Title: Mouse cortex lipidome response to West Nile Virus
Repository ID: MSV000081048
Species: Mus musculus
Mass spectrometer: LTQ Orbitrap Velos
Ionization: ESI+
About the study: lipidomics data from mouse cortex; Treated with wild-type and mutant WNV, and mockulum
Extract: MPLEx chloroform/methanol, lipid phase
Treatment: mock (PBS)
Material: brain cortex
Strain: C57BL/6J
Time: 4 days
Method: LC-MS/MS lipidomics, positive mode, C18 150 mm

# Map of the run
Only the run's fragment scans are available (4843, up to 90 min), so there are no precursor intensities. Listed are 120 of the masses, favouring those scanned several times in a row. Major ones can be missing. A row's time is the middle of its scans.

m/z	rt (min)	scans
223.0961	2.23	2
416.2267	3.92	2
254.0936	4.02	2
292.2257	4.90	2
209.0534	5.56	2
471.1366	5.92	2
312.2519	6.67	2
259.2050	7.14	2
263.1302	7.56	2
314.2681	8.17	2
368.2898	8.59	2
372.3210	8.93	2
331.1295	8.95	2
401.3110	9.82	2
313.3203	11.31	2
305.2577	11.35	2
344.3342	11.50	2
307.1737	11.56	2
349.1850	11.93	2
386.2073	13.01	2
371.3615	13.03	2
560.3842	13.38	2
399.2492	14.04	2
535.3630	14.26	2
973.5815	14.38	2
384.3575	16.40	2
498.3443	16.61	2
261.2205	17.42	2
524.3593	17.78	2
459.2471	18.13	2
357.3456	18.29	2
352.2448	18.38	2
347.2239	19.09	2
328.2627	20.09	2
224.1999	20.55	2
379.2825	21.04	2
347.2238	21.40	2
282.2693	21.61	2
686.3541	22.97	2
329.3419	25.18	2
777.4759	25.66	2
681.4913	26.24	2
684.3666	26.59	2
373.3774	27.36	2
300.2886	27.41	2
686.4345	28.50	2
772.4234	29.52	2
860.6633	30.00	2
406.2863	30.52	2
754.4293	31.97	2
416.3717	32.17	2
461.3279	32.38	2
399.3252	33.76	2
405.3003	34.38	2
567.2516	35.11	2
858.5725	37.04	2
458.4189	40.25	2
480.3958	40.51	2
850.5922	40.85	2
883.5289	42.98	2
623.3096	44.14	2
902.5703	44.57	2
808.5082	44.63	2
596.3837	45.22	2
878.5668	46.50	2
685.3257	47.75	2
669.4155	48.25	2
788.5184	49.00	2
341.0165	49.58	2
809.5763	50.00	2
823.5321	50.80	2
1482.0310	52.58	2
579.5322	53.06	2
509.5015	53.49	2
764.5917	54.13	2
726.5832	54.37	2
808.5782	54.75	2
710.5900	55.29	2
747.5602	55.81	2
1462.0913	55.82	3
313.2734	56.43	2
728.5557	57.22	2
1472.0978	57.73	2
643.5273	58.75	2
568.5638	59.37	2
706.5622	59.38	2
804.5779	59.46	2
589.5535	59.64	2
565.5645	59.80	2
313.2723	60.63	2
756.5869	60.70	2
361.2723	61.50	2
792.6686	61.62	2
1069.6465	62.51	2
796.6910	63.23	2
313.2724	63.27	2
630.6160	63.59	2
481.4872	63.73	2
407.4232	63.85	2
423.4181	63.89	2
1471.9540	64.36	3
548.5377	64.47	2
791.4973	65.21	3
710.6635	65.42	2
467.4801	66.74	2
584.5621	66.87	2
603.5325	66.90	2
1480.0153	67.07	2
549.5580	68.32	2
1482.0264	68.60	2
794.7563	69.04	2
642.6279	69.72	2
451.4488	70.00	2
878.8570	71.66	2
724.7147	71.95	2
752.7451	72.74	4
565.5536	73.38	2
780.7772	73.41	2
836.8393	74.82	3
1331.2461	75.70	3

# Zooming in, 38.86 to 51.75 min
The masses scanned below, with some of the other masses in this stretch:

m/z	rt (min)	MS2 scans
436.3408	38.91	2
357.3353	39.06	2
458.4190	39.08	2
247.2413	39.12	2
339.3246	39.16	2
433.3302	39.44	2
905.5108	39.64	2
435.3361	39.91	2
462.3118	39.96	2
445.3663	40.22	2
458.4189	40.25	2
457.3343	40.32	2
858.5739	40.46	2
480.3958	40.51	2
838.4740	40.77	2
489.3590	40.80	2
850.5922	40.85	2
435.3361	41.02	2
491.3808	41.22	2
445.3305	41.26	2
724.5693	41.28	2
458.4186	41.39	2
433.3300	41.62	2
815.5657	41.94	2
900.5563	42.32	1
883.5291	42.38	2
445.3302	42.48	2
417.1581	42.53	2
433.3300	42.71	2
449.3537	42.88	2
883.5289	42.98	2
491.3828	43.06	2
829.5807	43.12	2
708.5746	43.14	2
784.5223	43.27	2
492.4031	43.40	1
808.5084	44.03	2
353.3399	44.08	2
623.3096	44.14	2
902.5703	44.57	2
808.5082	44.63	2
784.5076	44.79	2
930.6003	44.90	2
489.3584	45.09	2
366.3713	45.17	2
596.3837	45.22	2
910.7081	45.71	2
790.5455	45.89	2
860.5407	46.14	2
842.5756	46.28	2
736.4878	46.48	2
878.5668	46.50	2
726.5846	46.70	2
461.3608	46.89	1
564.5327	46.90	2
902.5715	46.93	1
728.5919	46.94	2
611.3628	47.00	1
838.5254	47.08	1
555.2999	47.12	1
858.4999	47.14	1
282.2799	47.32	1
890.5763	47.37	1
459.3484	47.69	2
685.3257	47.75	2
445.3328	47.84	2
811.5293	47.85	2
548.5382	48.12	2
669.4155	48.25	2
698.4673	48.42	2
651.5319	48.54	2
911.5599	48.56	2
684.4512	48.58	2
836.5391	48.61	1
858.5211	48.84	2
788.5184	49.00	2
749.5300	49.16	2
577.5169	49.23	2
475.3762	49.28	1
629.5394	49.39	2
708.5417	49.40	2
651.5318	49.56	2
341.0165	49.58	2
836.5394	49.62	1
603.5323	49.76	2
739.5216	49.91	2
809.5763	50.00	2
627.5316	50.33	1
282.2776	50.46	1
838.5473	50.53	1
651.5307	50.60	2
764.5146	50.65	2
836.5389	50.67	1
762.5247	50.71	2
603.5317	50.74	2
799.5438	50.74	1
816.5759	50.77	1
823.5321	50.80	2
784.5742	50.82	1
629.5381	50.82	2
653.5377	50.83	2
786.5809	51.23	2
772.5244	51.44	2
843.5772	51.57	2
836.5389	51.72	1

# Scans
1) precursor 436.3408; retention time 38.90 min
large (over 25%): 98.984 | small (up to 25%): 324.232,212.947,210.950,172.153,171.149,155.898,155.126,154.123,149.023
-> Best ion formula, uncertain: C26H46NO4+. This scan alone may not settle the call. Much of the strong signal is not assigned to this ion.

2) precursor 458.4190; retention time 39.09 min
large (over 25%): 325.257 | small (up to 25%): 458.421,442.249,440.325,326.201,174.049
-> Composition C27H56NO4+; not identified further. This scan alone may not settle the call. Much of the strong signal is not assigned to this ion.

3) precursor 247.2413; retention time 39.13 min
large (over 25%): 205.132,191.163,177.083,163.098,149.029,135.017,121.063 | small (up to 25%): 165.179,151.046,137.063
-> Composition C18H31+; not identified further. This scan alone may not settle the call. Much of the strong signal is not assigned to this ion.

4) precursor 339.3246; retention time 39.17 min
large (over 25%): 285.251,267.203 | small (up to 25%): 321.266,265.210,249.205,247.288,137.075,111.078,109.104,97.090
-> Best ion formula, uncertain: C22H43O2+. Much of the strong signal is not assigned to this ion.

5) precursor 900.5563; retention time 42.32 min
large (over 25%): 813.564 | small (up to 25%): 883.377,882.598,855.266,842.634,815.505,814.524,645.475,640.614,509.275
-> Lipid PI 38:6 (C47H79O13P, [M+NH4]+); chains and positions are not fixed. This ion alone may not settle the call.
Peak formulas, by exact mass:
- m/z 509.275 C27H41O9+
- m/z 813.564 C45H82O10P+
- m/z 814.524 C43H77NO11P+
- m/z 815.505 C43H76O12P+

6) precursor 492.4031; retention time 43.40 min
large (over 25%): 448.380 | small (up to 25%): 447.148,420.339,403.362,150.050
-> Tentative formulas, best first: C30H54NO4+, score 0.40. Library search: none.

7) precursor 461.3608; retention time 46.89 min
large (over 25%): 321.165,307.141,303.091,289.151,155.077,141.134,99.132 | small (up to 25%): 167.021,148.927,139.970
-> Best ion formula, uncertain: C29H49O4+. This ion alone may not settle the call. Much of the strong signal is not assigned to this ion.

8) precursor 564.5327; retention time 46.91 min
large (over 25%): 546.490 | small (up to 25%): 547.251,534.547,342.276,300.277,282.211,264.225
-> Best ion formula, uncertain: C36H70NO3+. This scan alone may not settle the call. Much of the strong signal is not assigned to this ion.

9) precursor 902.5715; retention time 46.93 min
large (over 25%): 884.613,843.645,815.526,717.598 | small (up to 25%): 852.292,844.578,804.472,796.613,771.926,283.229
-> Best ion formula, uncertain: C47H85NO13P+.

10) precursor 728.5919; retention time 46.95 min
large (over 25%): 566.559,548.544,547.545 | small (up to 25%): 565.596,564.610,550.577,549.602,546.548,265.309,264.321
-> Composition C42H80NO8+; not identified further. What was isolated is the M+2 isotope of that ion.

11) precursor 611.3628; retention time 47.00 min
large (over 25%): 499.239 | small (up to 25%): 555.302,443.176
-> Best ion formula, uncertain: C40H52O3P+.
Possible structures for C40H51O3P [M+H]+ (probability):
- CC(C)(C)c1ccc(OP(Oc2ccc(-c3ccccc3)cc2)Oc2ccc(C(C)(C)C)cc2C(C)(C)C)c(C(C)(C)C)c1 (in silico), p=0.10
- something else, p=0.90
Peak formulas, by exact mass:
- m/z 443.176 C28H28O3P+
- m/z 499.239 C32H36O3P+
- m/z 555.302 C36H44O3P+

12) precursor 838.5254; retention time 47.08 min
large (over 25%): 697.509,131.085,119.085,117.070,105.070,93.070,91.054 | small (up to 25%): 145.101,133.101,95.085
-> Best ion formula, uncertain: C49H75NO8P+. What was isolated is the M+2 isotope of that ion.

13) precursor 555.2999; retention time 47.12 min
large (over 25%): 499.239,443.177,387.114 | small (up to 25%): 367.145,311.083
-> Ion C36H44O3P+, likely [M+H]+ of C36H43O3P; structure open.
Peak formulas, by exact mass:
- m/z 367.145 C22H24O3P+
- m/z 387.114 C24H20O3P+
- m/z 443.177 C28H28O3P+
- m/z 499.239 C32H36O3P+

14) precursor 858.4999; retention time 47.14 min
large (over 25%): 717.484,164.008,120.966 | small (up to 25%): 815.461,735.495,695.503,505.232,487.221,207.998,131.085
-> Likely the lipid PE 44:12 (C49H74NO8P, [M+Na]+).
Peak formulas, by exact mass:
- m/z 164.008 C2H8NNaO4P+
- m/z 207.998 C3H8NNaO6P+
- m/z 487.221 C25H37NaO6P+
- m/z 717.484 C47H66NaO4+

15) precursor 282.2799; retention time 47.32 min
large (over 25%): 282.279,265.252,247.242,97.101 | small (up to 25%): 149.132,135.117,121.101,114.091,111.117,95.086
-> A weak lead: FA 18:1 amide, C18H35NO, [M+H]+.
Peak formulas, by exact mass:
- m/z 95.086 C7H11+
- m/z 97.101 C7H13+
- m/z 111.117 C8H15+
- m/z 114.091 C6H12NO+
- m/z 121.101 C9H13+
- m/z 135.117 C10H15+
- m/z 149.132 C11H17+
- m/z 247.242 C18H31+
- m/z 265.252 C18H33O+
- m/z 282.279 precursor

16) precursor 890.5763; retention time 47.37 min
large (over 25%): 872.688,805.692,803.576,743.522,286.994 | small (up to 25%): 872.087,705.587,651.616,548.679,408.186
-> Best ion formula, uncertain: C46H85NO13P+. This ion alone may not settle the call.
Peak formulas, by exact mass:
- m/z 286.994 C10H8O8P+
- m/z 705.587 C40H81O9+
- m/z 743.522 C41H76O9P+
- m/z 803.576 C44H84O10P+

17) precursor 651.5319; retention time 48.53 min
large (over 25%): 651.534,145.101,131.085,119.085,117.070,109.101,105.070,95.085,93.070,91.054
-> Composition C43H71O4+; not identified further.
Peak formulas, by exact mass:
- m/z 91.054 C7H7+
- m/z 93.070 C7H9+
- m/z 95.085 C7H11+
- m/z 105.070 C8H9+
- m/z 109.101 C8H13+
- m/z 117.070 C9H9+
- m/z 119.085 C9H11+
- m/z 131.085 C10H11+
- m/z 145.101 C11H13+
- m/z 651.534 precursor

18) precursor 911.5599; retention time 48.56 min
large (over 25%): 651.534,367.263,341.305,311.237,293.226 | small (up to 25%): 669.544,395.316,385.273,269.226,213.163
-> Ion C49H84O13P+, likely [M+H]+ of C49H83O13P; structure open.
Peak formulas, by exact mass:
- m/z 213.163 C16H21+
- m/z 269.226 C20H29+
- m/z 293.226 C22H29+
- m/z 311.237 C22H31O+
- m/z 341.305 C21H41O3+
- m/z 367.263 C25H35O2+
- m/z 385.273 C25H37O3+
- m/z 395.316 C24H43O4+

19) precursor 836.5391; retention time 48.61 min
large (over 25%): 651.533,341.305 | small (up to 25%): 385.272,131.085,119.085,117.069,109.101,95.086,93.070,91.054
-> Level 3: PS 40:6 | C46H78NO10P | [M+H]+.
Peak formulas, by exact mass:
- m/z 91.054 C7H7+
- m/z 93.070 C7H9+
- m/z 95.086 C7H11+
- m/z 109.101 C8H13+
- m/z 117.069 C9H9+
- m/z 119.085 C9H11+
- m/z 131.085 C10H11+
- m/z 341.305 C21H41O3+

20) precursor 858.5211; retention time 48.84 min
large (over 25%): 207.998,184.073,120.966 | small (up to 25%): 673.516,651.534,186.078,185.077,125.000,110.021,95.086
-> Ion C46H78NNaO10P+, likely [M+Na]+ of C46H78NO10P; structure open. Class: Glycerophospholipids.
Peak formulas, by exact mass:
- m/z 95.086 C7H11+
- m/z 110.021 C3H5NNaO2+
- m/z 207.998 C3H8NNaO6P+

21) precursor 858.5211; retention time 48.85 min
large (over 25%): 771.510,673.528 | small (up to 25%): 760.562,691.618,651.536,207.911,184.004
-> Ion C46H78NNaO10P+, likely [M+Na]+ of C46H78NO10P; structure open. This scan alone may not settle the call.
Peak formulas, by exact mass:
- m/z 651.536 C43H71O4+
- m/z 673.528 C40H75NaO4P+

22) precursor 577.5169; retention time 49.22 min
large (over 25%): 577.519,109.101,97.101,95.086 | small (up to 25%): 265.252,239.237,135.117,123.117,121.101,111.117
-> Composition C37H69O4+; not identified further.
Peak formulas, by exact mass:
- m/z 95.086 C7H11+
- m/z 97.101 C7H13+
- m/z 109.101 C8H13+
- m/z 111.117 C8H15+
- m/z 121.101 C9H13+
- m/z 123.117 C9H15+
- m/z 135.117 C10H15+
- m/z 239.237 C16H31O+
- m/z 265.252 C18H33O+
- m/z 577.519 precursor

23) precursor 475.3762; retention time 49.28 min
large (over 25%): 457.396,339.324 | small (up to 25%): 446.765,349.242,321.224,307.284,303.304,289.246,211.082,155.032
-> Best ion formula, uncertain: C30H51O4+.

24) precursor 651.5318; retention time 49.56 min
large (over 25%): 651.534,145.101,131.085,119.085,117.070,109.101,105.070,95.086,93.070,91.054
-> Composition C43H71O4+; not identified further.
Peak formulas, by exact mass:
- m/z 91.054 C7H7+
- m/z 93.070 C7H9+
- m/z 95.086 C7H11+
- m/z 105.070 C8H9+
- m/z 109.101 C8H13+
- m/z 117.070 C9H9+
- m/z 119.085 C9H11+
- m/z 131.085 C10H11+
- m/z 145.101 C11H13+
- m/z 651.534 precursor

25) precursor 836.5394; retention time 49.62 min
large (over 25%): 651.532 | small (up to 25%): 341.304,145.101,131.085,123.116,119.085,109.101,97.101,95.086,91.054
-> Level 3: PS 40:6 | C46H78NO10P | [M+H]+.
Peak formulas, by exact mass:
- m/z 91.054 C7H7+
- m/z 95.086 C7H11+
- m/z 97.101 C7H13+
- m/z 109.101 C8H13+
- m/z 119.085 C9H11+
- m/z 123.116 C9H15+
- m/z 131.085 C10H11+
- m/z 145.101 C11H13+
- m/z 341.304 C21H41O3+

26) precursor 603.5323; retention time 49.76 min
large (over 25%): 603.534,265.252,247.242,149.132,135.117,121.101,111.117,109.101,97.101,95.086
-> Ion C39H71O4+, likely [M+H-H2O]+ of C39H72O5; structure open. Class: Glycerolipids.
Peak formulas, by exact mass:
- m/z 95.086 C7H11+
- m/z 97.101 C7H13+
- m/z 109.101 C8H13+
- m/z 111.117 C8H15+
- m/z 121.101 C9H13+
- m/z 135.117 C10H15+
- m/z 149.132 C11H17+
- m/z 247.242 C18H31+
- m/z 265.252 C18H33O+
- m/z 603.534 precursor

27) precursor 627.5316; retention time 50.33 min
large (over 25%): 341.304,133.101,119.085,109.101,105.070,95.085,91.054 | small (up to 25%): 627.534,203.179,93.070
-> Best ion formula, uncertain: C41H71O4+.
Peak formulas, by exact mass:
- m/z 91.054 C7H7+
- m/z 93.070 C7H9+
- m/z 95.085 C7H11+
- m/z 105.070 C8H9+
- m/z 109.101 C8H13+
- m/z 119.085 C9H11+
- m/z 133.101 C10H13+
- m/z 203.179 C15H23+
- m/z 341.304 C21H41O3+
- m/z 627.534 precursor

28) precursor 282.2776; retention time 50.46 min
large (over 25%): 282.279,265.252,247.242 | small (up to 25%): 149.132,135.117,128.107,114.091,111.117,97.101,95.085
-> A weak lead: FA 18:1 amide, C18H35NO, [M+H]+.
Peak formulas, by exact mass:
- m/z 95.085 C7H11+
- m/z 97.101 C7H13+
- m/z 111.117 C8H15+
- m/z 114.091 C6H12NO+
- m/z 128.107 C7H14NO+
- m/z 135.117 C10H15+
- m/z 149.132 C11H17+
- m/z 247.242 C18H31+
- m/z 265.252 C18H33O+
- m/z 282.279 precursor

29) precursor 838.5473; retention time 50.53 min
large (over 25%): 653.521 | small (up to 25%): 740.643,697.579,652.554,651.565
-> Best ion formula, uncertain: C46H79NO10P+. What was isolated is the M+2 isotope of that ion.

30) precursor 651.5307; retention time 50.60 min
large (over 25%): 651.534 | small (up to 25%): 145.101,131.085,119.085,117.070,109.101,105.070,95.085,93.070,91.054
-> Ion C43H71O4+, likely [M+H-H2O]+ of C43H72O5; structure open.
Peak formulas, by exact mass:
- m/z 91.054 C7H7+
- m/z 93.070 C7H9+
- m/z 95.085 C7H11+
- m/z 105.070 C8H9+
- m/z 109.101 C8H13+
- m/z 117.070 C9H9+
- m/z 119.085 C9H11+
- m/z 131.085 C10H11+
- m/z 145.101 C11H13+
- m/z 651.534 precursor

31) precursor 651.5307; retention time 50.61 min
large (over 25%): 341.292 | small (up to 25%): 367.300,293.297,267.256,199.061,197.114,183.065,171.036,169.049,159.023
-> Composition C43H71O4+; not identified further. This scan alone may not settle the call. Much of the strong signal is not assigned to this ion.

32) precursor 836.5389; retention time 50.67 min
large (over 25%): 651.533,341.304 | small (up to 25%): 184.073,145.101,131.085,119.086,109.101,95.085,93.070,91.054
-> PS 40:6, C46H78NO10P, [M+H]+; phosphatidylserine by its class-specific fragments.
Peak formulas, by exact mass:
- m/z 91.054 C7H7+
- m/z 93.070 C7H9+
- m/z 95.085 C7H11+
- m/z 109.101 C8H13+
- m/z 119.086 C9H11+
- m/z 131.085 C10H11+
- m/z 145.101 C11H13+
- m/z 341.304 C21H41O3+

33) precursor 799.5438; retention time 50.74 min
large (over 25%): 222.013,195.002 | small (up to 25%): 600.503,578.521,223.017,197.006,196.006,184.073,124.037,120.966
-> Best ion formula, uncertain: C44H80O10P+. This ion alone may not settle the call.

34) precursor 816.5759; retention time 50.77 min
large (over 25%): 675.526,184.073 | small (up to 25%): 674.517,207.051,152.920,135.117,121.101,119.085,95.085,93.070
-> A weak lead: PC 36:3;O2, C44H82NO10P, [M+H]+. This scan alone may not settle the call.
Peak formulas, by exact mass:
- m/z 93.070 C7H9+
- m/z 95.085 C7H11+
- m/z 119.085 C9H11+
- m/z 121.101 C9H13+
- m/z 135.117 C10H15+
- m/z 184.073 C5H15NO4P+
- m/z 207.051 C10H9NO4+•

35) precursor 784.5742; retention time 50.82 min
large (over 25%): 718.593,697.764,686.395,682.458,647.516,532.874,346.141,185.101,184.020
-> Best ion formula, uncertain: C44H81NO8P+. What was isolated is the M+2 isotope of that ion.

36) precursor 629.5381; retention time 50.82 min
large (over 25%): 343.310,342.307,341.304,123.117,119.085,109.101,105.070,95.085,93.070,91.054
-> Small ions: 123.117 C9H15+, 119.085 C9H11+, 109.101 C8H13+, 105.070 C8H9+, 95.085 C7H11+, 93.070 C7H9+, 91.054 C7H7+. No formula scored well. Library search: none.

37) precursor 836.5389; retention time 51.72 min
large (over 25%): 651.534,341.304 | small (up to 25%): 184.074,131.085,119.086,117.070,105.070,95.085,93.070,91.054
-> PS 40:6, C46H78NO10P, [M+H]+; phosphatidylserine by its class-specific fragments.
Peak formulas, by exact mass:
- m/z 91.054 C7H7+
- m/z 93.070 C7H9+
- m/z 95.085 C7H11+
- m/z 105.070 C8H9+
- m/z 117.070 C9H9+
- m/z 119.086 C9H11+
- m/z 131.085 C10H11+
- m/z 341.304 C21H41O3+

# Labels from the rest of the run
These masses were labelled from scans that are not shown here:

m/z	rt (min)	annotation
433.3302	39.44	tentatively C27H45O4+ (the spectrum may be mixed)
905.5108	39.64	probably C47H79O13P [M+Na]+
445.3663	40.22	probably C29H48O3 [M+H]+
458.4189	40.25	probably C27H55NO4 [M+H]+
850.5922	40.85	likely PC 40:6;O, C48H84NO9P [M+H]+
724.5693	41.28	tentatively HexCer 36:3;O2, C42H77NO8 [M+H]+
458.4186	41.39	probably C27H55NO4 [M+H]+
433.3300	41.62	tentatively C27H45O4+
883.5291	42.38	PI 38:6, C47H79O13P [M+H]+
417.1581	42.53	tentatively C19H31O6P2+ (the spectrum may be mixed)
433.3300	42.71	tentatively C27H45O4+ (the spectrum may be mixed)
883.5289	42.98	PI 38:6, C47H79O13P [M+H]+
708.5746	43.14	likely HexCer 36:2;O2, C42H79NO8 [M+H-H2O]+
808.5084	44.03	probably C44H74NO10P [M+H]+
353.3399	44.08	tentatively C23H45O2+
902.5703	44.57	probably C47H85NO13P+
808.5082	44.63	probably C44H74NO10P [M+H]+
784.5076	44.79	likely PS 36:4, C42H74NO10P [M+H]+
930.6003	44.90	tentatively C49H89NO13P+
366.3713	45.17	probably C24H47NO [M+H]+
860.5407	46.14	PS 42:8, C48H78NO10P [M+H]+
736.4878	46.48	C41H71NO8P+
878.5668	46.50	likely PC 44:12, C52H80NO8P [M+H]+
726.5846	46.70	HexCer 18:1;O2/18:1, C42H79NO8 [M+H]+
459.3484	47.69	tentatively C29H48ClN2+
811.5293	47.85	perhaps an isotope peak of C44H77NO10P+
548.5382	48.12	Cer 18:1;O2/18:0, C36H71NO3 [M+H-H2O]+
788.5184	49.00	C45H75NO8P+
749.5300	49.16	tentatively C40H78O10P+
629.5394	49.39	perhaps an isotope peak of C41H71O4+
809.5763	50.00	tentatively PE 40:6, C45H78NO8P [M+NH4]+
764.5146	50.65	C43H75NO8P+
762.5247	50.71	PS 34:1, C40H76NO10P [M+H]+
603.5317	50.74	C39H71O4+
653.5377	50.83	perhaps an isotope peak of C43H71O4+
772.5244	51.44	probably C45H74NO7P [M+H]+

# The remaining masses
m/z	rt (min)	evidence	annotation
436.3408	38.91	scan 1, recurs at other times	tentatively C26H46NO4+ (the spectrum may be mixed) (perhaps background, or a peak's tail)
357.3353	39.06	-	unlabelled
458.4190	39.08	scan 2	probably C27H56NO4+ (the spectrum may be mixed)
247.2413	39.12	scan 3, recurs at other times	probably C18H31+ (the spectrum may be mixed) (perhaps background, or a peak's tail)
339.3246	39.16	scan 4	tentatively C22H43O2+ (the spectrum may be mixed)
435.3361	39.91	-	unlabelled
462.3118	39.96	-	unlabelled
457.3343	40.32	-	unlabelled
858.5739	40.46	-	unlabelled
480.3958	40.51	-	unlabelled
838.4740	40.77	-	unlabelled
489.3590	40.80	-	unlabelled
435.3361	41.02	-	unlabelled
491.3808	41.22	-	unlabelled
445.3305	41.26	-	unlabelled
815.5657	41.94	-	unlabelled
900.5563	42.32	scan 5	likely PI 38:6, C47H79O13P [M+NH4]+
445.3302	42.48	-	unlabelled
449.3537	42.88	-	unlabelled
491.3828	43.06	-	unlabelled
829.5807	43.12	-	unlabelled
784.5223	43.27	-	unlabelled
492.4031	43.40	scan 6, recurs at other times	unlabelled (perhaps background, or a peak's tail)
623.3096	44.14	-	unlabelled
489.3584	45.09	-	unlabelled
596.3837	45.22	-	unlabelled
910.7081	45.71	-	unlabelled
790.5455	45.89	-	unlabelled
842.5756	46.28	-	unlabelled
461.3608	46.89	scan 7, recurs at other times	tentatively C29H49O4+ (the spectrum may be mixed) (perhaps background, or a peak's tail)
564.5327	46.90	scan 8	tentatively C36H70NO3+ (the spectrum may be mixed)
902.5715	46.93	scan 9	tentatively C47H85NO13P+
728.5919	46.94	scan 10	perhaps an isotope peak of C42H80NO8+
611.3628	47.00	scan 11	tentatively C40H52O3P+
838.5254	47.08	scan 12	perhaps an isotope peak of C49H75NO8P+
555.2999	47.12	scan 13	probably C36H43O3P [M+H]+
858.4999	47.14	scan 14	likely PE 44:12, C49H74NO8P [M+Na]+
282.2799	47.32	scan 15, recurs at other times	tentatively FA 18:1 amide, C18H35NO [M+H]+, usually a lab contaminant (perhaps background, or a peak's tail)
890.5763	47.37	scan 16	tentatively C46H85NO13P+
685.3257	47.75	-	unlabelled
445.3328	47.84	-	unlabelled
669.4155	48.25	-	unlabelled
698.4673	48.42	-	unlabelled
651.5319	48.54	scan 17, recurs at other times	C43H71O4+ (perhaps background, or a peak's tail)
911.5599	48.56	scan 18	probably C49H83O13P [M+H]+
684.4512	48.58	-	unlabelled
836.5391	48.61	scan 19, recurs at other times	PS 40:6, C46H78NO10P [M+H]+ (perhaps background, or a peak's tail)
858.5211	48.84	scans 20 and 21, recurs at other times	probably C46H78NO10P [M+Na]+ (perhaps background, or a peak's tail)
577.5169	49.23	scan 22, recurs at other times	C37H69O4+ (perhaps background, or a peak's tail)
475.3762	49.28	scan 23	tentatively C30H51O4+
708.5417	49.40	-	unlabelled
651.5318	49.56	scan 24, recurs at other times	C43H71O4+ (perhaps background, or a peak's tail)
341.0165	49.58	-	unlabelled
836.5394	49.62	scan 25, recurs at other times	PS 40:6, C46H78NO10P [M+H]+ (perhaps background, or a peak's tail)
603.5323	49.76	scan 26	probably C39H72O5 [M+H-H2O]+
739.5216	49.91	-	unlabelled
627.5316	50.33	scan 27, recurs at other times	tentatively C41H71O4+ (perhaps background, or a peak's tail)
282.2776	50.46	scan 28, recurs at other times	tentatively FA 18:1 amide, C18H35NO [M+H]+, usually a lab contaminant (perhaps background, or a peak's tail)
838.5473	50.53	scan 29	perhaps an isotope peak of C46H79NO10P+
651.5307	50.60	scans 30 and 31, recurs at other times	probably C43H72O5 [M+H-H2O]+ (perhaps background, or a peak's tail)
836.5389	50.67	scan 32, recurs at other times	PS 40:6, C46H78NO10P [M+H]+ (perhaps background, or a peak's tail)
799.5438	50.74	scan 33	tentatively C44H80O10P+
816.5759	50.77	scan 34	tentatively PC 36:3;O2, C44H82NO10P [M+H]+
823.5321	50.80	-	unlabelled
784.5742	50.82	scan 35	perhaps an isotope peak of C44H81NO8P+
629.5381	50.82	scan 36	unlabelled
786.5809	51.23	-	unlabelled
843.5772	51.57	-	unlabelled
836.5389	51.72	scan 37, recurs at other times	PS 40:6, C46H78NO10P [M+H]+ (perhaps background, or a peak's tail)